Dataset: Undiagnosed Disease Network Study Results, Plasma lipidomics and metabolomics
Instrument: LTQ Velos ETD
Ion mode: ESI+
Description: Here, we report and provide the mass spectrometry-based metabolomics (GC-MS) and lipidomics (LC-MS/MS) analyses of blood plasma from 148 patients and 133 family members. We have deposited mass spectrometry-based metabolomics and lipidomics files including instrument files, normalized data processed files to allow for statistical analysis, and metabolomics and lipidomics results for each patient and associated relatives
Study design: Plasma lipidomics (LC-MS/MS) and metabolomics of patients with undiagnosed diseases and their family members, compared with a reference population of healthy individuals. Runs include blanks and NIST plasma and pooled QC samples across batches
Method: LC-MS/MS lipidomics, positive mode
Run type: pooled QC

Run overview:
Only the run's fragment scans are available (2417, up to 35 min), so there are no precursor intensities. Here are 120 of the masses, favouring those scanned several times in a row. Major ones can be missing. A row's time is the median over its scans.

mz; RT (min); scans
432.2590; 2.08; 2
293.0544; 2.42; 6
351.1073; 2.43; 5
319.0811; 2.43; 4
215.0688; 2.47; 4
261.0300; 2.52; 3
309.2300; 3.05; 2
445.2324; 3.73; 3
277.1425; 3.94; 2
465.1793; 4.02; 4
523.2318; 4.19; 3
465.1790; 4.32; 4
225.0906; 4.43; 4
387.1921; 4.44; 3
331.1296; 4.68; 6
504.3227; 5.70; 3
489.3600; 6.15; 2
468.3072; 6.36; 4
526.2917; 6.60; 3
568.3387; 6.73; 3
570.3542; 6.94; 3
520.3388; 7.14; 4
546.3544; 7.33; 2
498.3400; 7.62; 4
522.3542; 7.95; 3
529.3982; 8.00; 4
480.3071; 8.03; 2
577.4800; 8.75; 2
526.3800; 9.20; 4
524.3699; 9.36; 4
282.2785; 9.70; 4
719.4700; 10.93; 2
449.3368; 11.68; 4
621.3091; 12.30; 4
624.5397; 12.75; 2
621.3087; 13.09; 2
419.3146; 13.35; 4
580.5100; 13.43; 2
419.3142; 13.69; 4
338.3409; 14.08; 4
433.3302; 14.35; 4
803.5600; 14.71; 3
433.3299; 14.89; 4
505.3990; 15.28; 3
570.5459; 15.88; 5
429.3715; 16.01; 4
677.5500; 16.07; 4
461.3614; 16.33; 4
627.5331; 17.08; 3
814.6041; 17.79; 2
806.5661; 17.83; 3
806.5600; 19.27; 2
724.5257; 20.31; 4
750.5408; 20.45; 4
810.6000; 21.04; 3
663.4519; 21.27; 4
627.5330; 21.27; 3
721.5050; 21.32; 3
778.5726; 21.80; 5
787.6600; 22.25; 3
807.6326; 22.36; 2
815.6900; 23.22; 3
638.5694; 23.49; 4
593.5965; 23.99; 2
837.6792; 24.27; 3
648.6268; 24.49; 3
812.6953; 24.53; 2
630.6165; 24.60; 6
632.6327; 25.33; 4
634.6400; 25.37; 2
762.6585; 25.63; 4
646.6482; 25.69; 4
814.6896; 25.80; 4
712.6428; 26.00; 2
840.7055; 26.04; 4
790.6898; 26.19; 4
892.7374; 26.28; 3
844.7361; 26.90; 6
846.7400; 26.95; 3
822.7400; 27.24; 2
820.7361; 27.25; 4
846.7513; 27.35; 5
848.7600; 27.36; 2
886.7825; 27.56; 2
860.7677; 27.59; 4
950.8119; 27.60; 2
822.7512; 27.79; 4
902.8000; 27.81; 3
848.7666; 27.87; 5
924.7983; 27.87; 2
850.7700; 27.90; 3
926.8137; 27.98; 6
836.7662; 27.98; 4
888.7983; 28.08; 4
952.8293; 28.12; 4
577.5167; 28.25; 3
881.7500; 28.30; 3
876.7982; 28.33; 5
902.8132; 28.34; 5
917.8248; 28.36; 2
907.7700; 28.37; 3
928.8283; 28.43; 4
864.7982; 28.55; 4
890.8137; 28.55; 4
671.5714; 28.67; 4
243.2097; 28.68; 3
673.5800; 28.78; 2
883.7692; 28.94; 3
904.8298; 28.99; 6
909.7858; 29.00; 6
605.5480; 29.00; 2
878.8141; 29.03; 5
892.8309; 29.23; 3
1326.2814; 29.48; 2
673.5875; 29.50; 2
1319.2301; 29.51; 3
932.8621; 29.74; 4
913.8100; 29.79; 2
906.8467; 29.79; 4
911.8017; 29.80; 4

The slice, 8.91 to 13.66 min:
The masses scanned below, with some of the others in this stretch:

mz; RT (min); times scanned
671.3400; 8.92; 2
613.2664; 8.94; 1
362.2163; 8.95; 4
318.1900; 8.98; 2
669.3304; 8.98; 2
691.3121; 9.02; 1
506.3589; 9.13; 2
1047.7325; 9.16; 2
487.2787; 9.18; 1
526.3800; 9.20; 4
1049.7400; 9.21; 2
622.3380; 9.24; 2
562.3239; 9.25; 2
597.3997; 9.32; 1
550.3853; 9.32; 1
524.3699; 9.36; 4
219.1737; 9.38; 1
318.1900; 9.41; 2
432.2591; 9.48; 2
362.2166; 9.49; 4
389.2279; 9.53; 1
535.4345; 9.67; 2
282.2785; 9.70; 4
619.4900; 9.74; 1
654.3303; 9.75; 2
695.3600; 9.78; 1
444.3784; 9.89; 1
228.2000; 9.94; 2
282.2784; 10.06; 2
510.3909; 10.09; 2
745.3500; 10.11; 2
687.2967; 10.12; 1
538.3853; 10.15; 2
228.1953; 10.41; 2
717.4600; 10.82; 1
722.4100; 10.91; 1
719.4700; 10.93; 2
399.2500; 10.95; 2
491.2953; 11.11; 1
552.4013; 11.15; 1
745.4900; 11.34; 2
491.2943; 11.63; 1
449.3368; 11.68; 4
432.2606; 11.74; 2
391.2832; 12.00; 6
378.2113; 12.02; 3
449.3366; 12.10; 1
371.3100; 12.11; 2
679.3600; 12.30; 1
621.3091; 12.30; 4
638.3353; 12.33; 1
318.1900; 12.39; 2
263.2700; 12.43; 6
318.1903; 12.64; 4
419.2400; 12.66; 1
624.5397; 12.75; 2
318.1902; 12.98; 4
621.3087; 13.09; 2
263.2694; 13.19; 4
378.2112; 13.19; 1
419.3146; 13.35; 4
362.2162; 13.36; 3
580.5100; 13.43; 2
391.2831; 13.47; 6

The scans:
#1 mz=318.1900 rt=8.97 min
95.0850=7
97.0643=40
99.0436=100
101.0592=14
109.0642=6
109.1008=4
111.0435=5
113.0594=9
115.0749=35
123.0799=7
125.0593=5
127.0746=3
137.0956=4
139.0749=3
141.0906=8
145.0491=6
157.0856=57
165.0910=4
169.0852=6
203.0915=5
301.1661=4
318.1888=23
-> Composition C15H28NO6+; not identified further.
Peak assignments: m/z 95.0850 C7H11+; m/z 97.0643 C6H9O+; m/z 99.0436 C5H7O2+; m/z 101.0592 C5H9O2+; m/z 109.0642 C7H9O+; m/z 109.1008 C8H13+; m/z 111.0435 C6H7O2+; m/z 113.0594 C6H9O2+; m/z 115.0749 C6H11O2+; m/z 123.0799 C8H11O+; m/z 125.0593 C7H9O2+; m/z 137.0956 C9H13O+; m/z 141.0906 C8H13O2+; m/z 145.0491 C6H9O4+; m/z 157.0856 C8H13O3+; m/z 169.0852 C9H13O3+; m/z 203.0915 C9H15O5+; m/z 318.1888 C15H28NO6+ (precursor)

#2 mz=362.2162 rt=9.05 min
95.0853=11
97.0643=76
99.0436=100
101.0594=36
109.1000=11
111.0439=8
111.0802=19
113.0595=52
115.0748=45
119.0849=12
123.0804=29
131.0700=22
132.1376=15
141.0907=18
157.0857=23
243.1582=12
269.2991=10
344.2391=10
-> Composition C17H32NO7+; not identified further.
Peak assignments: m/z 95.0853 C7H11+; m/z 97.0643 C6H9O+; m/z 99.0436 C5H7O2+; m/z 101.0594 C5H9O2+; m/z 109.1000 C8H13+; m/z 111.0439 C6H7O2+; m/z 111.0802 C7H11O+; m/z 113.0595 C6H9O2+; m/z 115.0748 C6H11O2+; m/z 119.0849 C9H11+; m/z 123.0804 C8H11O+; m/z 131.0700 C6H11O3+; m/z 141.0907 C8H13O2+; m/z 157.0857 C8H13O3+; m/z 243.1582 C13H23O4+

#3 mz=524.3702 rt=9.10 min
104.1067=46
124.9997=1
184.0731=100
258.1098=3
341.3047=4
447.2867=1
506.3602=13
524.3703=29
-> Lipid: LPC 18:0 (C26H54NO7P, [M+H]+).
Peak assignments: m/z 104.1067 C5H14NO+; m/z 184.0731 C5H15NO4P+; m/z 506.3602 C26H53NO6P+; m/z 524.3703 C26H55NO7P+ (precursor)

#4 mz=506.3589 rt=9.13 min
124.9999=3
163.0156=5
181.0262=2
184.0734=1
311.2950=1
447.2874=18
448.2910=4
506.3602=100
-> Lipid LPC O-18:2 (C26H52NO6P, [M+H]+), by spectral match. (ether lysophosphatidylcholine).
Peak assignments: m/z 124.9999 C2H6O4P+; m/z 163.0156 C5H8O4P+; m/z 181.0262 C5H10O5P+; m/z 184.0734 C5H15NO4P+; m/z 447.2874 C23H44O6P+; m/z 506.3602 C26H53NO6P+ (precursor)

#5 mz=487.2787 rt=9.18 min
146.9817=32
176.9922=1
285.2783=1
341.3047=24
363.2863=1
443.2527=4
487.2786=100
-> Ion C23H45NaO7P+, likely [M+Na]+ of C23H45O7P; structure open. Likely class: Glycerophospholipids.
Peak assignments: m/z 146.9817 C2H5NaO4P+; m/z 341.3047 C21H41O3+; m/z 443.2527 C21H41NaO6P+; m/z 487.2786 C23H45NaO7P+ (precursor)
Structure candidates for C23H45O7P [M+Na]+, most likely first: CCCCCCCCCCCCCCCCCC(=O)OCC(O)COP1(=O)OCCO1 (in silico), p=0.19; something else, p=0.81

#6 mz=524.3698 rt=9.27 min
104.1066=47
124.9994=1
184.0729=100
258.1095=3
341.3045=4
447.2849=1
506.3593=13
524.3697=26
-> Fragments are those of a lysophosphatidylcholine. Mass fits LPC 18:0, C26H54NO7P, as [M+H]+.
Peak assignments: m/z 104.1066 C5H14NO+; m/z 184.0729 C5H15NO4P+; m/z 506.3593 C26H53NO6P+; m/z 524.3697 C26H55NO7P+ (precursor)

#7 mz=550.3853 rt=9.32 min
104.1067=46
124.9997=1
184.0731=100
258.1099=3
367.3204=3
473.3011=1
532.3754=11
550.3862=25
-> LPC 20:1, C28H56NO7P, [M+H]+; lysophosphatidylcholine by its class-specific fragments.
Peak assignments: m/z 104.1067 C5H14NO+; m/z 184.0731 C5H15NO4P+; m/z 532.3754 C28H55NO6P+; m/z 550.3862 C28H57NO7P+ (precursor)

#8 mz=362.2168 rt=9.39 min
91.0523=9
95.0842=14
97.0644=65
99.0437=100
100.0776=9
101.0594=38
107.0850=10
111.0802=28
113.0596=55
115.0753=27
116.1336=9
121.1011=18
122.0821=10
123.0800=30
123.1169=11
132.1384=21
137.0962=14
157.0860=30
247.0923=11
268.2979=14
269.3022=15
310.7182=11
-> Composition C17H32NO7+; not identified further.
Peak assignments: m/z 97.0644 C6H9O+; m/z 99.0437 C5H7O2+; m/z 101.0594 C5H9O2+; m/z 107.0850 C8H11+; m/z 111.0802 C7H11O+; m/z 113.0596 C6H9O2+; m/z 115.0753 C6H11O2+; m/z 121.1011 C9H13+; m/z 123.0800 C8H11O+; m/z 123.1169 C9H15+; m/z 137.0962 C9H13O+; m/z 157.0860 C8H13O3+

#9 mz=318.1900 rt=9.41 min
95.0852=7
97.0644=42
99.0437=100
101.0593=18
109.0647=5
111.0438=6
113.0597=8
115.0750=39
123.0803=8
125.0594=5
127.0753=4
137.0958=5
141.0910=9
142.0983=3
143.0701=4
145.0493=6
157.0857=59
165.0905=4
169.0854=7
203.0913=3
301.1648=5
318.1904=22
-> Composition C15H28NO6+; not identified further.
Peak assignments: m/z 95.0852 C7H11+; m/z 97.0644 C6H9O+; m/z 99.0437 C5H7O2+; m/z 101.0593 C5H9O2+; m/z 109.0647 C7H9O+; m/z 111.0438 C6H7O2+; m/z 113.0597 C6H9O2+; m/z 115.0750 C6H11O2+; m/z 123.0803 C8H11O+; m/z 125.0594 C7H9O2+; m/z 137.0958 C9H13O+; m/z 141.0910 C8H13O2+; m/z 145.0493 C6H9O4+; m/z 157.0857 C8H13O3+; m/z 169.0854 C9H13O3+; m/z 301.1648 C15H25O6+; m/z 318.1904 C15H28NO6+ (precursor)

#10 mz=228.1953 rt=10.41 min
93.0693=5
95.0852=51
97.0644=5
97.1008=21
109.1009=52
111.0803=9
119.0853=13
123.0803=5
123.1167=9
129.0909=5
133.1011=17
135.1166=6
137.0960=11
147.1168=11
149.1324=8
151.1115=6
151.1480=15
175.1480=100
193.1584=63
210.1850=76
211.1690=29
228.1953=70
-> Composition C13H26NO2+; not identified further. Likely class: Fatty Acyls.
Peak assignments: m/z 93.0693 C7H9+; m/z 95.0852 C7H11+; m/z 97.0644 C6H9O+; m/z 97.1008 C7H13+; m/z 109.1009 C8H13+; m/z 111.0803 C7H11O+; m/z 119.0853 C9H11+; m/z 123.0803 C8H11O+; m/z 123.1167 C9H15+; m/z 129.0909 C7H13O2+; m/z 133.1011 C10H13+; m/z 135.1166 C10H15+; m/z 147.1168 C11H15+; m/z 149.1324 C11H17+; m/z 151.1115 C10H15O+; m/z 151.1480 C11H19+; m/z 175.1480 C13H19+; m/z 193.1584 C13H21O+; m/z 210.1850 C13H24NO+; m/z 211.1690 C13H23O2+; m/z 228.1953 C13H26NO2+ (precursor)

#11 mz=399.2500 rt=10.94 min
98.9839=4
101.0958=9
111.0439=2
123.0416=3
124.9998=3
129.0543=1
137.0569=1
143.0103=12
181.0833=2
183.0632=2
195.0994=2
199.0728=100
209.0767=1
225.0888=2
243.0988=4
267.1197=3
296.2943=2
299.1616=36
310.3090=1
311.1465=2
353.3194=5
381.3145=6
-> Level 3: C18H39O7P | [M+H]+ | Tri(butoxyethyl)phosphate or isomer | CCCCOCCOP(=O)(OCCOCCCC)OCCOCCCC. Compound class: Organic phosphoric acids and derivatives.
Peak assignments: m/z 98.9839 H4O4P+; m/z 101.0958 C6H13O+; m/z 124.9998 C2H6O4P+; m/z 143.0103 C2H8O5P+; m/z 199.0728 C6H16O5P+; m/z 225.0888 C8H18O5P+; m/z 243.0988 C8H20O6P+; m/z 299.1616 C12H28O6P+

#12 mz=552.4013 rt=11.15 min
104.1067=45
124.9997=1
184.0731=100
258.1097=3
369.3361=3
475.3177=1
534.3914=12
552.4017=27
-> lysophosphatidylcholine; LPC 20:0; C28H58NO7P; [M+H]+.
Peak assignments: m/z 104.1067 C5H14NO+; m/z 184.0731 C5H15NO4P+; m/z 534.3914 C28H57NO6P+; m/z 552.4017 C28H59NO7P+ (precursor)

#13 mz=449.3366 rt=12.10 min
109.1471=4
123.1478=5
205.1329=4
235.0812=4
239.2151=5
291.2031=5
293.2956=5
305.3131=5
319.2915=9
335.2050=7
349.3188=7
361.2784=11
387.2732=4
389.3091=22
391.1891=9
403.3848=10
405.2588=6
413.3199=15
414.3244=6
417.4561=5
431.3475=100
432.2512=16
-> Best ion formula, uncertain: C26H45N2O4+. This scan alone may not settle the call.

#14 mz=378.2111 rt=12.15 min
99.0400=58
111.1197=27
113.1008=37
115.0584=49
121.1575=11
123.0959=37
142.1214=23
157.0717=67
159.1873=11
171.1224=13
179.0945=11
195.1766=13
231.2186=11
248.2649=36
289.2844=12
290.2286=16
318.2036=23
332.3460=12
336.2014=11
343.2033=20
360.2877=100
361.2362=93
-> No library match. No formula scored well. Precursor loses C2H2O to 336.2014.

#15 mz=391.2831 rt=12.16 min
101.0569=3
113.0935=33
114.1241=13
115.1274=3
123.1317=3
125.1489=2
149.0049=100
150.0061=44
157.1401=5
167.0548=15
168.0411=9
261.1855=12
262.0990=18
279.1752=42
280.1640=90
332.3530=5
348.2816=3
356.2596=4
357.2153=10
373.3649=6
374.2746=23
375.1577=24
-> Best ion formula, uncertain: C24H39O4+. Some main peaks are unassigned, so the spectrum may be mixed.

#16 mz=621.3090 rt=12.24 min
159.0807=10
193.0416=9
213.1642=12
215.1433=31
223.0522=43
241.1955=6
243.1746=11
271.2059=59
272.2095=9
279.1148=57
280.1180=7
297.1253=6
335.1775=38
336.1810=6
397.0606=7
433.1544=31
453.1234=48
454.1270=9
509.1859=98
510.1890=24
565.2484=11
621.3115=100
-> Ion C33H51O7P2+, likely [M+H]+ of C33H50O7P2; structure open. Likely class: Benzene and substituted derivatives.
Peak assignments: m/z 159.0807 C11H11O+; m/z 213.1642 C16H21+; m/z 215.1433 C15H19O+; m/z 223.0522 C11H12O3P+; m/z 241.1955 C18H25+; m/z 243.1746 C17H23O+; m/z 271.2059 C19H27O+; m/z 279.1148 C15H20O3P+; m/z 297.1253 C15H22O4P+; m/z 397.0606 C17H19O7P2+; m/z 433.1544 C19H31O7P2+; m/z 453.1234 C21H27O7P2+; m/z 509.1859 C25H35O7P2+; m/z 565.2484 C29H43O7P2+; m/z 621.3115 C33H51O7P2+ (precursor)

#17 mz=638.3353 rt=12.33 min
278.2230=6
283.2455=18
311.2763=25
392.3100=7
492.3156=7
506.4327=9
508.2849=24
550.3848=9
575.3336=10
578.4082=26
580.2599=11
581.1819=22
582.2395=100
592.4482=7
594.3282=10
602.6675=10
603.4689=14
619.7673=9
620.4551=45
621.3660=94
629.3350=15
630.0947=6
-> Best ion formula, uncertain: C33H54NO7P2+. Another ion of the same compound would help confirm this.

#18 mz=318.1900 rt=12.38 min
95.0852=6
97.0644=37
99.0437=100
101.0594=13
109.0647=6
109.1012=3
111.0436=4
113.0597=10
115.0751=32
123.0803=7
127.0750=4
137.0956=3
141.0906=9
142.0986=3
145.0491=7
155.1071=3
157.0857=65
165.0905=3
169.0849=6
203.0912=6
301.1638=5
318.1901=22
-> Composition C15H28NO6+; not identified further.
Peak assignments: m/z 95.0852 C7H11+; m/z 97.0644 C6H9O+; m/z 99.0437 C5H7O2+; m/z 101.0594 C5H9O2+; m/z 109.0647 C7H9O+; m/z 113.0597 C6H9O2+; m/z 115.0751 C6H11O2+; m/z 123.0803 C8H11O+; m/z 127.0750 C7H11O2+; m/z 141.0906 C8H13O2+; m/z 145.0491 C6H9O4+; m/z 157.0857 C8H13O3+; m/z 169.0849 C9H13O3+; m/z 203.0912 C9H15O5+; m/z 301.1638 C15H25O6+; m/z 318.1901 C15H28NO6+ (precursor)

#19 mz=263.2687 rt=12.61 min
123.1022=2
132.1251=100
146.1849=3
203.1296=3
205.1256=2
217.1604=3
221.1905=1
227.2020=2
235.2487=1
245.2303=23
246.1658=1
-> Best ion formula, uncertain: C14H35N2O2+. This scan alone may not settle the call.

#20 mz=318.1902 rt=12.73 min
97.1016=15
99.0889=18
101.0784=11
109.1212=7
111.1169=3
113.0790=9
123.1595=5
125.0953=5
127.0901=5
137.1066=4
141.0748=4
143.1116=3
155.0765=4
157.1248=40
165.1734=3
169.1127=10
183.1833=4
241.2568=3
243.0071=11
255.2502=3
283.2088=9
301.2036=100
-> Composition C15H28NO6+; not identified further. This scan alone may not settle the call. Some main peaks are unassigned, so the spectrum may be mixed.

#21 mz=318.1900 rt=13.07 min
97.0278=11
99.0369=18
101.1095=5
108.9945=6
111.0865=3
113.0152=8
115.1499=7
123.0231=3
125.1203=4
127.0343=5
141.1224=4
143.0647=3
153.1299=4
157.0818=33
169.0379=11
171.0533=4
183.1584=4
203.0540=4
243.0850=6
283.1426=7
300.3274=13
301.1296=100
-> Composition C15H28NO6+; not identified further. This scan alone may not settle the call. Some main peaks are unassigned, so the spectrum may be mixed.

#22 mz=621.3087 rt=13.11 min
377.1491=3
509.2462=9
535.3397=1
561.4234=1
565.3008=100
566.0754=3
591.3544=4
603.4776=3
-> Composition C33H51O7P2+; not identified further. This scan alone may not settle the call.

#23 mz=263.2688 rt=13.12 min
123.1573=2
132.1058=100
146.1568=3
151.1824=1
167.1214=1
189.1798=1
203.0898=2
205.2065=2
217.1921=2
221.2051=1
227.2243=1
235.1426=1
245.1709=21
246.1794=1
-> Best ion formula, uncertain: C14H35N2O2+. This scan alone may not settle the call. Some main peaks are unassigned, so the spectrum may be mixed.

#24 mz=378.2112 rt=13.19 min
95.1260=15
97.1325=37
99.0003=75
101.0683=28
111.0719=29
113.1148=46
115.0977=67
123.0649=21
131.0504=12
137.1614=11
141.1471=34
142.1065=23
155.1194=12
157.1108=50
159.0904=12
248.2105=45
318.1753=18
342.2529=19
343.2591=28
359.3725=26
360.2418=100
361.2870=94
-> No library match. No formula scored well. Low-mass fragments fit 123.0649 C4H11O4+, 115.0977 C4H11N4+.

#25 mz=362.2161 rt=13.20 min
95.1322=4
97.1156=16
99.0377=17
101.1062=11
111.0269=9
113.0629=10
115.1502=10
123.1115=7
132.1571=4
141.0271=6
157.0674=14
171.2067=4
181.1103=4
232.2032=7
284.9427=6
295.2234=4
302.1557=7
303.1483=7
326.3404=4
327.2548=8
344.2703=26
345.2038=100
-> Composition C17H32NO7+; not identified further. This scan alone may not settle the call.

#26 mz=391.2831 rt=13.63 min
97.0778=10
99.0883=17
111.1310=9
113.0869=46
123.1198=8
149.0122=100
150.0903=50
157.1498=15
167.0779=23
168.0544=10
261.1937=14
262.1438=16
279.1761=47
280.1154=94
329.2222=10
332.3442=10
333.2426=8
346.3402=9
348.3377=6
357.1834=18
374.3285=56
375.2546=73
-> Best ion formula, uncertain: C24H39O4+. This scan alone may not settle the call. Some main peaks are unassigned, so the spectrum may be mixed.

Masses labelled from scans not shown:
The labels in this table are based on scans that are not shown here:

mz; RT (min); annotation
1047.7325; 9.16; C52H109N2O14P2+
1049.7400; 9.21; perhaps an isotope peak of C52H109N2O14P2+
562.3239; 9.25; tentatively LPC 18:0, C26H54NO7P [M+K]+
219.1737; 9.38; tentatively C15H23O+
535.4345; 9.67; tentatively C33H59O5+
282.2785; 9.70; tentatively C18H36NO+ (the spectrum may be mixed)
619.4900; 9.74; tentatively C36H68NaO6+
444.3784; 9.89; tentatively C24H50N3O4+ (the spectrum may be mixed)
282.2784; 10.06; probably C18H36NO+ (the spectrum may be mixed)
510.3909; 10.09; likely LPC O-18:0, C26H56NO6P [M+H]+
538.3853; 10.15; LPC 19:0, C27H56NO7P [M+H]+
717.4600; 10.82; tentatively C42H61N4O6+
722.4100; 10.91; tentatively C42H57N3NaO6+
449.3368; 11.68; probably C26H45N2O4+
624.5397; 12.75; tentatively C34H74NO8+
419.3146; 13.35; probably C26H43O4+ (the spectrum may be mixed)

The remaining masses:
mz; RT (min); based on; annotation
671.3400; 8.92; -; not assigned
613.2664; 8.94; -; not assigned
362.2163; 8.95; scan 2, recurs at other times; C17H32NO7+ (perhaps background, or a peak's tail)
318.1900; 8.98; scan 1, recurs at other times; C15H28NO6+ (perhaps background, or a peak's tail)
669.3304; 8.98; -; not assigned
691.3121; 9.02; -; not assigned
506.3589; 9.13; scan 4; putatively LPC O-18:2, C26H52NO6P [M+H]+
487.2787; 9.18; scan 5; probably C23H45O7P [M+Na]+
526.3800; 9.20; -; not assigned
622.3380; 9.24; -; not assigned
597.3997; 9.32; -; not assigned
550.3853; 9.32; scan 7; LPC 20:1, C28H56NO7P [M+H]+
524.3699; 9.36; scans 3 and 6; LPC 18:0, C26H54NO7P [M+H]+
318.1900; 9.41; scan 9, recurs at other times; C15H28NO6+ (perhaps background, or a peak's tail)
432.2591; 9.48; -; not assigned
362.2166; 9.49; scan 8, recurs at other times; C17H32NO7+ (perhaps background, or a peak's tail)
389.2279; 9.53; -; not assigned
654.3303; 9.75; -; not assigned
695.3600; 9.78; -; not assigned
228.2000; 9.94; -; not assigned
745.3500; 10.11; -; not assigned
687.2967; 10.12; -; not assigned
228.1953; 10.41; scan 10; C13H26NO2+
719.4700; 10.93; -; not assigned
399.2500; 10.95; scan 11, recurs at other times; tentatively Tri(butoxyethyl)phosphate or an isomer, C18H39O7P [M+H]+, usually a lab contaminant (perhaps background, or a peak's tail)
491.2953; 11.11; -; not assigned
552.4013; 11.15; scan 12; LPC 20:0, C28H58NO7P [M+H]+
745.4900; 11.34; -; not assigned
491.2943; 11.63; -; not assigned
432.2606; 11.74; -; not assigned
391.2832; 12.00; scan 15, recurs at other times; tentatively C24H39O4+ (the spectrum may be mixed) (perhaps background, or a peak's tail)
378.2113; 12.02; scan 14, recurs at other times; not assigned (perhaps background, or a peak's tail)
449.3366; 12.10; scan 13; tentatively C26H45N2O4+
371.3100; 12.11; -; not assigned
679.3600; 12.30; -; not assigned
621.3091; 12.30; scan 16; probably C33H50O7P2 [M+H]+
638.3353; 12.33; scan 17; tentatively C33H54NO7P2+
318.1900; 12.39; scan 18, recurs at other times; C15H28NO6+ (perhaps background, or a peak's tail)
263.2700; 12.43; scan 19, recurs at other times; tentatively C14H35N2O2+ (perhaps background, or a peak's tail)
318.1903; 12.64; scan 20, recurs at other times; probably C15H28NO6+ (the spectrum may be mixed) (perhaps background, or a peak's tail)
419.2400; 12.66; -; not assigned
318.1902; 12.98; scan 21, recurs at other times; probably C15H28NO6+ (the spectrum may be mixed) (perhaps background, or a peak's tail)
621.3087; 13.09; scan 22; probably C33H51O7P2+
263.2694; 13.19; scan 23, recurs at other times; tentatively C14H35N2O2+ (the spectrum may be mixed) (perhaps background, or a peak's tail)
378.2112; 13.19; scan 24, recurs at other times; not assigned (perhaps background, or a peak's tail)
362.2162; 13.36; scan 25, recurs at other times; probably C17H32NO7+ (perhaps background, or a peak's tail)
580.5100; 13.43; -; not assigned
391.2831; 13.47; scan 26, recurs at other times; tentatively C24H39O4+ (the spectrum may be mixed) (perhaps background, or a peak's tail)